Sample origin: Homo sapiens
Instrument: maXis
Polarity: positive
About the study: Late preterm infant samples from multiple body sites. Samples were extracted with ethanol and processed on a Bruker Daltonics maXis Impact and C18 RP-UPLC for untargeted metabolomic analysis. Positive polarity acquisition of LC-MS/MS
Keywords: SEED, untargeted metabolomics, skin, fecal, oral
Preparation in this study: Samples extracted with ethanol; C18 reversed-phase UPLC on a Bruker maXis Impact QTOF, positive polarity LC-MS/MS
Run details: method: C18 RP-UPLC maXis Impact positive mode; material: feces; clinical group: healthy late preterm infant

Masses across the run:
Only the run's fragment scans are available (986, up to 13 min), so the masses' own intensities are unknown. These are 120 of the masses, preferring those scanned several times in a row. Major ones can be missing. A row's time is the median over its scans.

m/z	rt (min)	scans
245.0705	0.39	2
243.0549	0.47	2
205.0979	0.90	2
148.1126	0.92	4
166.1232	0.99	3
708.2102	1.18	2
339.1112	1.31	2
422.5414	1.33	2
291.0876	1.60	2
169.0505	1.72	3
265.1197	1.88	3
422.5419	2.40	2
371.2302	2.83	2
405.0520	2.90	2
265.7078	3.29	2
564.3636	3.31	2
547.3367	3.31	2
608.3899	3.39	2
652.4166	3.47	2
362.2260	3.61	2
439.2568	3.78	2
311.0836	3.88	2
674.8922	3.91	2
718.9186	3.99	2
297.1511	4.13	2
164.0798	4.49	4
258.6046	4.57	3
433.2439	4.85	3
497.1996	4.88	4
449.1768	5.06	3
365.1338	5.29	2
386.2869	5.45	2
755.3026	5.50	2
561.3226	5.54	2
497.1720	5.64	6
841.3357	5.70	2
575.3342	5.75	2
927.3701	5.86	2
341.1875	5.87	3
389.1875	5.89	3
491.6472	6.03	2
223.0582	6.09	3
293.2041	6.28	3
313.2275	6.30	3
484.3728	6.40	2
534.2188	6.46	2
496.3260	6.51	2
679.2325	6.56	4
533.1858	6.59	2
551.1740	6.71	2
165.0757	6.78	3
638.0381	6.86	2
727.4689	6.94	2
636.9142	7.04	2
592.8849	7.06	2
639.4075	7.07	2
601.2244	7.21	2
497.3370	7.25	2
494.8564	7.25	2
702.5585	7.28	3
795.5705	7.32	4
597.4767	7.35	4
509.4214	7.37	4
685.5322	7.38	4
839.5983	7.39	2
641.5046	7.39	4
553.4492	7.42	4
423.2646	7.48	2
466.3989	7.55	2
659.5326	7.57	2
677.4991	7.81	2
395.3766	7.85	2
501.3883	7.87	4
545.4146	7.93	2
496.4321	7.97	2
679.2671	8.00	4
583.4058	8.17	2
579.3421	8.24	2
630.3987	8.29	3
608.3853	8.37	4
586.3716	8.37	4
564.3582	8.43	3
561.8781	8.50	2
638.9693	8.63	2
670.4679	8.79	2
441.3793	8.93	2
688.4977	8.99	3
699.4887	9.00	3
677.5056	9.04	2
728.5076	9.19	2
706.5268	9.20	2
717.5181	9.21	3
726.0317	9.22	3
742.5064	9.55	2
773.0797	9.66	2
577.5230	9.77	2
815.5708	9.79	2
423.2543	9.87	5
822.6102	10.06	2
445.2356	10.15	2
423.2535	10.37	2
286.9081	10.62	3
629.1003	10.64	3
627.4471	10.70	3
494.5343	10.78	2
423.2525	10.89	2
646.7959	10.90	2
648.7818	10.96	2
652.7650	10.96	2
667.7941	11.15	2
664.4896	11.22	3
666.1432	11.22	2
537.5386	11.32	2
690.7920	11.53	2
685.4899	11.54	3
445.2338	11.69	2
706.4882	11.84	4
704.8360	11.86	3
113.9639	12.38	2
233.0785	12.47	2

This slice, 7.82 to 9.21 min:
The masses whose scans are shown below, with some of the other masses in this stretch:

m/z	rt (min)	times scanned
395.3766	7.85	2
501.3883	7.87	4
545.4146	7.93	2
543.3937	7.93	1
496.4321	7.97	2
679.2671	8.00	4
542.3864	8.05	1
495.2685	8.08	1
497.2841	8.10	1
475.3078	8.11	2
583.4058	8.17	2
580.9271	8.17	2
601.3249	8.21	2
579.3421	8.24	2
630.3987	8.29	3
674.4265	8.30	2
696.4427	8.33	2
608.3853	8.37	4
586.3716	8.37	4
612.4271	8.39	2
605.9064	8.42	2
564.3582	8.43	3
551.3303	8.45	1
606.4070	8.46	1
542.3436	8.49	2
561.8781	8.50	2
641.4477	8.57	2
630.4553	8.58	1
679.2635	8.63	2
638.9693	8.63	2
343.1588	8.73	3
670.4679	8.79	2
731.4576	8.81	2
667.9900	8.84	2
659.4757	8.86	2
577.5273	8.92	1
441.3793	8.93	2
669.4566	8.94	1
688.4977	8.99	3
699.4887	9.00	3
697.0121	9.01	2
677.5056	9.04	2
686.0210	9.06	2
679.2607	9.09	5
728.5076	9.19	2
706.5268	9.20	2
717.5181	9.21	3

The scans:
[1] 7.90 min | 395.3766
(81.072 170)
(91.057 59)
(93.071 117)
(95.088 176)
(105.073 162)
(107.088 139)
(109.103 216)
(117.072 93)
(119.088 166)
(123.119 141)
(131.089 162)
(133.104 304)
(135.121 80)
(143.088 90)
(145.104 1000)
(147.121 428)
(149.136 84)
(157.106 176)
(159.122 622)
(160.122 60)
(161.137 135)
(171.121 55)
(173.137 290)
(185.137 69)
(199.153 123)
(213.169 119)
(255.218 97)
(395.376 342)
By mass alone: 123.119 C9H15+, 109.103 C8H13+, 107.088 C8H11+, 95.088 C7H11+, 93.071 C7H9+, 81.072 C6H9+. Formula: undetermined. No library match.

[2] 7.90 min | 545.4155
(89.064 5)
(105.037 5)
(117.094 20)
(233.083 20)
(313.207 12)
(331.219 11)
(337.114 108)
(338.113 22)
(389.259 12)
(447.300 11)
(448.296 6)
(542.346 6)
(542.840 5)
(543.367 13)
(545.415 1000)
Tentative composition C32H58NaO5+. This ion alone may not settle the call.

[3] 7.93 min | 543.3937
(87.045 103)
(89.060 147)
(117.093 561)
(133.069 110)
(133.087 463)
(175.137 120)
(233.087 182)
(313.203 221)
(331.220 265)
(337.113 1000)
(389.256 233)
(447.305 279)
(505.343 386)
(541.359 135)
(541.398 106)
By mass alone: 117.093 C6H13O2+, 89.060 C4H9O2+, 87.045 C4H7O2+. Formula: undetermined. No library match.

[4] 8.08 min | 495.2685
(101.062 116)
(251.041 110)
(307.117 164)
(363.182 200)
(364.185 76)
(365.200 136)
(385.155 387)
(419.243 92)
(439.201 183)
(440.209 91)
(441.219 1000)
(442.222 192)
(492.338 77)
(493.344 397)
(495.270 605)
Tentative composition C30H40O4P+. A better scan would help confirm this. Confidence 0.78.
Candidates for C30H39O4P [M+H]+, with the chance of each: tris(4-tert-butylphenyl) phosphate, CC(C)(C)c1ccc(OP(=O)(Oc2ccc(C(C)(C)C)cc2)Oc2ccc(C(C)(C)C)cc2)cc1 0.25; tris[4-(2-methylpropyl)phenyl] phosphate, CC(C)Cc1ccc(OP(=O)(Oc2ccc(CC(C)C)cc2)Oc2ccc(CC(C)C)cc2)cc1 0.09; Tris(tert-butylphenyl) phosphate, CC(C)(C)c1ccccc1OP(=O)(Oc1ccccc1C(C)(C)C)Oc1ccccc1C(C)(C)C 0.04; not listed 0.62
Fragment ions: m/z 385.155 C22H26O4P+; m/z 439.201 C26H32O4P+ loss of C4H8; m/z 441.219 C26H34O4P+ loss of C4H6; m/z 495.270 C30H40O4P+ precursor

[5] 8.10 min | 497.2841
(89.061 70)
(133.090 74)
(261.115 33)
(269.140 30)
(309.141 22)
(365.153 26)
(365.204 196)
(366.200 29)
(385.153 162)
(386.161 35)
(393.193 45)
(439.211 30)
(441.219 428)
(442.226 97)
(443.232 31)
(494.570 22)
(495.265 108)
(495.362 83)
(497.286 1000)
[M+Na]+ of C28H43O4P; best candidate, uncertain: bis(2,4-ditert-butylphenyl) hydrogen phosphate, CC(C)(C)c1ccc(OP(=O)(O)Oc2ccc(C(C)(C)C)cc2C(C)(C)C)c(C(C)(C)C)c1. This ion alone may not settle the call. Confidence 0.52.
Fragment ions: m/z 385.153 C20H27NaO4P+; m/z 441.219 C24H35NaO4P+ loss of C4H8; m/z 497.286 C28H43NaO4P+ precursor

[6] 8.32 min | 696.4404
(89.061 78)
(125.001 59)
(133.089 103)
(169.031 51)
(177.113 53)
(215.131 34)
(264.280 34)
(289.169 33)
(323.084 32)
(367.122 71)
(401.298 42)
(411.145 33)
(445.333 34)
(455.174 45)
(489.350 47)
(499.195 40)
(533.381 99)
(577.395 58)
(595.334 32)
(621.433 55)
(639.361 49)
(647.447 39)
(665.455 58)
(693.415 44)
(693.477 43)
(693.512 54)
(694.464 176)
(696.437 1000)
By mass alone: 89.061 C4H9O2+. Commonly read as 89.061 (polyethylene glycol unit), though other structures fit. Formula: undetermined. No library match.

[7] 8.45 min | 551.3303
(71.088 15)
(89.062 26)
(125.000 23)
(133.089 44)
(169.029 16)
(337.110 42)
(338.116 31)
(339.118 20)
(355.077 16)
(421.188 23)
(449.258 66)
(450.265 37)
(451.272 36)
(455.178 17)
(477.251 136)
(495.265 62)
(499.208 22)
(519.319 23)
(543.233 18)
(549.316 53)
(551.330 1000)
Likely formula C33H43FN2O4 ([M+H]+, ion C33H44FN2O4+). A better scan would help confirm this. Confidence 0.71.
Candidates for C33H43FN2O4 [M+H]+, with the chance of each: Cc1nc2c(cc(C3CCC(C)(C)CC3)n2C)c(-c2cc(F)c3c(c2C)CCCO3)c1C(OC(C)(C)C)C(=O)O 0.27; not listed 0.73
Fragment ions: m/z 71.088 C5H11+; m/z 339.118 C19H16FN2O3+; m/z 421.188 C26H26FO4+; m/z 477.251 C30H34FO4+ loss of C3H10N2; m/z 495.265 C29H36FN2O4+ loss of C4H8; m/z 551.330 C33H44FN2O4+ precursor

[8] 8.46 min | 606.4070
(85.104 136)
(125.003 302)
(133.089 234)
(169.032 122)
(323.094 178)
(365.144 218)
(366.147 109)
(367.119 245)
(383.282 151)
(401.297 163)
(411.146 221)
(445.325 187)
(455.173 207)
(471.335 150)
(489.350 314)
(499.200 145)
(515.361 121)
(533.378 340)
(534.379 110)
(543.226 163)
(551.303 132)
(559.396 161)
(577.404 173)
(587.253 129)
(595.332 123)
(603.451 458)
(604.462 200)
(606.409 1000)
Formula: undetermined. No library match.

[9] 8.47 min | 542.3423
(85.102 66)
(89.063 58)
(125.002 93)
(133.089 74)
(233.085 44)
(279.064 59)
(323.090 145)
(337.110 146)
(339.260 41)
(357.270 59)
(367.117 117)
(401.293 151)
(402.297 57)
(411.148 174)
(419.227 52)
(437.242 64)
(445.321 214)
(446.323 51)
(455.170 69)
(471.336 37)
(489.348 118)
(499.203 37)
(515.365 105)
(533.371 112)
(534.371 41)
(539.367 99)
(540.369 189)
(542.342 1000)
Losses from the precursor: C8H13NO5 to 339.260. By mass alone: 85.102 C6H13+. Formula: undetermined. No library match.

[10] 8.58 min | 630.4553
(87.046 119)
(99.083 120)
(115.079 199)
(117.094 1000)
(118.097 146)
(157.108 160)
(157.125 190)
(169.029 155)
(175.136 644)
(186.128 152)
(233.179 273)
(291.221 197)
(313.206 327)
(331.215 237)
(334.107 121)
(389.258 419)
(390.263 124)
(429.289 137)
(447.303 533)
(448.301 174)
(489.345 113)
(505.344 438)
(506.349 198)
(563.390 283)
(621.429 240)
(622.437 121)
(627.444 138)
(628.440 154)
Tentative composition C32H65NNaO9+. This ion alone may not settle the call. Confidence 0.82.
Fragment ions: m/z 87.046 C4H7O2+; m/z 157.125 C9H17O2+; m/z 389.258 C20H37O7+; m/z 429.289 C21H42NaO7+; m/z 505.344 C26H49O9+

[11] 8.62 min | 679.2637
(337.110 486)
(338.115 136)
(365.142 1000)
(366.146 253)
Candidate ion formulas, none certain: C33H43O15+, score 0.40. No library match.

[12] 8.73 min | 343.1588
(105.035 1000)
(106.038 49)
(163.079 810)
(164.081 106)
[M+H]+ of C20H22O5; a weak lead is Di(propylene glycol) dibenzoate, CC(COCC(C)OC(=O)c1ccccc1)OC(=O)c1ccccc1 or something close to it. A better scan would help confirm this. Confidence 0.58.
Candidates for C20H22O5 [M+H]+, with the chance of each: Di(propylene glycol) dibenzoate, CC(COCC(C)OC(=O)c1ccccc1)OC(=O)c1ccccc1 0.40; 3-(3-benzoyloxypropoxy)propyl benzoate, O=C(OCCCOCCCOC(=O)c1ccccc1)c1ccccc1 0.18; 2-(2-benzoyloxypropoxy)propyl benzoate, CC(COC(=O)c1ccccc1)OCC(C)OC(=O)c1ccccc1 0.12; 3-(2-benzoyloxypropoxy)propyl benzoate, CC(COCCCOC(=O)c1ccccc1)OC(=O)c1ccccc1 0.07; not listed 0.23
Fragment ions: m/z 105.035 C7H5O+

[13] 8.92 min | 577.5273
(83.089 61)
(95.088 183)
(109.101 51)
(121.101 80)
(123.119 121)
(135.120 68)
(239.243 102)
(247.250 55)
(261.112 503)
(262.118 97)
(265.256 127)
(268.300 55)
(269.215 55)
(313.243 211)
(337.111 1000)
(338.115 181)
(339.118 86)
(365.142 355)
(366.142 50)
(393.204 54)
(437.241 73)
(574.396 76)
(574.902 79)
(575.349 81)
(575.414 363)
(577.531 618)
By mass alone: 123.119 C9H15+, 95.088 C7H11+. Formula: undetermined. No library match.

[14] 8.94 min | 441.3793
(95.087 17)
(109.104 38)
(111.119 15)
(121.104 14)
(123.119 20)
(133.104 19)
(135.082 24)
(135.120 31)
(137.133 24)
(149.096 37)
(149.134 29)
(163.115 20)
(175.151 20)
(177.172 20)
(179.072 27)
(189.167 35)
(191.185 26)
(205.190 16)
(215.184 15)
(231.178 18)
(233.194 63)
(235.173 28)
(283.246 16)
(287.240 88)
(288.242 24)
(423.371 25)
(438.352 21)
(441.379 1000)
[M+H]+ of C30H48O2; a weak lead is 11-oxo-alpha-amyrin, CC1CCC2(C)CCC3(C)C(=CC(=O)C4C5(C)CCC(O)C(C)(C)C5CCC43C)C2C1C or something close to it. Confidence 0.59. Class: Prenol lipids.
Candidates for C30H48O2 [M+H]+, with the chance of each: 11-oxo-alpha-amyrin, CC1CCC2(C)CCC3(C)C(=CC(=O)C4C5(C)CCC(O)C(C)(C)C5CCC43C)C2C1C 0.09; 11-oxo-beta-amyrin, CC1(C)CCC2(C)CCC3(C)C(=CC(=O)C4C5(C)CCC(O)C(C)(C)C5CCC43C)C2C1 0.07; not listed 0.84
Fragment ions: m/z 95.087 C7H11+; m/z 111.119 C8H15+; m/z 123.119 C9H15+; m/z 135.082 C9H11O+; m/z 137.133 C10H17+; m/z 149.096 C10H13O+; m/z 149.134 C11H17+; m/z 175.151 C13H19+; m/z 189.167 C14H21+; m/z 231.178 C16H23O+; m/z 235.173 C15H23O2+; m/z 283.246 C21H31+; m/z 287.240 C20H31O+; m/z 441.379 C30H49O2+ precursor

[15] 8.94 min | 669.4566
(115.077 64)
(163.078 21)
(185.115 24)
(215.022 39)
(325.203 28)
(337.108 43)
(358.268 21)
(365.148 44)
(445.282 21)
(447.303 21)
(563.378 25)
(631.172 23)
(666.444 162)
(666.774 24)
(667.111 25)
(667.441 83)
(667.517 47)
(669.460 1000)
Candidate ion formulas, none certain: C37H65O10+, score 0.11. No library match.

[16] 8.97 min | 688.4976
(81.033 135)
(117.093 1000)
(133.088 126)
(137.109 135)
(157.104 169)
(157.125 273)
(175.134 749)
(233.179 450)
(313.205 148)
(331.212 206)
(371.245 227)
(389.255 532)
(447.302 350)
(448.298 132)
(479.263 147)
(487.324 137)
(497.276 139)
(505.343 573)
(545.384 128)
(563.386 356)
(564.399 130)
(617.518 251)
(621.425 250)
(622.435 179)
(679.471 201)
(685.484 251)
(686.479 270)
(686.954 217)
By mass alone: 137.109 C8H13N2+, 117.093 C6H13O2+. Formula: undetermined. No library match.

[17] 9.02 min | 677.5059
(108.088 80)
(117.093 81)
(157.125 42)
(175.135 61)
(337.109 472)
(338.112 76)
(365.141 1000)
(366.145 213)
Tentative composition C37H70N2NaO7+. A better scan would help confirm this.

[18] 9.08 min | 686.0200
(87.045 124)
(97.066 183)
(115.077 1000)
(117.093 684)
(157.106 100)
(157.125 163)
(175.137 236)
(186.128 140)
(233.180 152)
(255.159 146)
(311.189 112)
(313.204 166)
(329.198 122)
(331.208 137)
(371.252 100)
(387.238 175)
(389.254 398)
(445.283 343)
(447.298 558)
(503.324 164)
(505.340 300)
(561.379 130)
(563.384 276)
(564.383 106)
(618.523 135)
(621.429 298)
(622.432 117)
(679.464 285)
By mass alone: 157.125 C9H17O2+, 87.045 C4H7O2+. Formula: undetermined. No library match.

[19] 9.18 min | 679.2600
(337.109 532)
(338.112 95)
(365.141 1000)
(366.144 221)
Candidate ion formulas, none certain: C33H43O15+, score 0.30; C31H44NaO15+, score 0.09. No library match.

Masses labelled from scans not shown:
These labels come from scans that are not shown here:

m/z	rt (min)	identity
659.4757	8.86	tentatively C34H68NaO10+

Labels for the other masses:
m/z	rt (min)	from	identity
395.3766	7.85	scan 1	not assigned
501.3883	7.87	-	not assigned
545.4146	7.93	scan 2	tentatively C32H58NaO5+
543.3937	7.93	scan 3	not assigned
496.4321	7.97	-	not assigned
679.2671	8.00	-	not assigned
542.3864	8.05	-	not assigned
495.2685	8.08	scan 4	tentatively C30H40O4P+
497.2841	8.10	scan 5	tentatively bis(2,4-ditert-butylphenyl) hydrogen phosphate, C28H43O4P [M+Na]+, usually a lab contaminant
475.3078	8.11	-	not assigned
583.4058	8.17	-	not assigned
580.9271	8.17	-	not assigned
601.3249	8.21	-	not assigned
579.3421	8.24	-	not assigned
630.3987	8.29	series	likely a PEG-type polymer or detergent, one of a series 44.026 Da apart in neutral mass
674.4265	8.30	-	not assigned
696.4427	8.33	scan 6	not assigned
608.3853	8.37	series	likely a PEG-type polymer or detergent, one of a series 44.026 Da apart in neutral mass
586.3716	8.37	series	likely a PEG-type polymer or detergent, one of a series 44.026 Da apart in neutral mass
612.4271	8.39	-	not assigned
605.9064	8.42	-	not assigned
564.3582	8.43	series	likely a PEG-type polymer or detergent, one of a series 44.026 Da apart in neutral mass
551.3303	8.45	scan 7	probably C33H43FN2O4 [M+H]+
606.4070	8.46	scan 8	not assigned
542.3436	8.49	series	likely a PEG-type polymer or detergent, one of a series 44.026 Da apart in neutral mass
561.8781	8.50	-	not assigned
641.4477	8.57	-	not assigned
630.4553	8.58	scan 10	tentatively C32H65NNaO9+
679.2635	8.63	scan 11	not assigned
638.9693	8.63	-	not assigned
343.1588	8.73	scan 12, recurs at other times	tentatively Di(propylene glycol) dibenzoate or an isomer, C20H22O5 [M+H]+, usually a lab contaminant (perhaps background, or a peak's tail)
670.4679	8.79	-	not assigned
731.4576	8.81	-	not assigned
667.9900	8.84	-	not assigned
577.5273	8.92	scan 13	not assigned
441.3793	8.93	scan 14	tentatively 11-oxo-alpha-amyrin or an isomer, C30H48O2 [M+H]+
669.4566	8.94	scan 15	not assigned
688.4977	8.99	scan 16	not assigned
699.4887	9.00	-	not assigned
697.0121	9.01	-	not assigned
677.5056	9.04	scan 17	tentatively C37H70N2NaO7+
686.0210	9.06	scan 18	not assigned
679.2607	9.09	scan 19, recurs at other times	not assigned (perhaps background, or a peak's tail)
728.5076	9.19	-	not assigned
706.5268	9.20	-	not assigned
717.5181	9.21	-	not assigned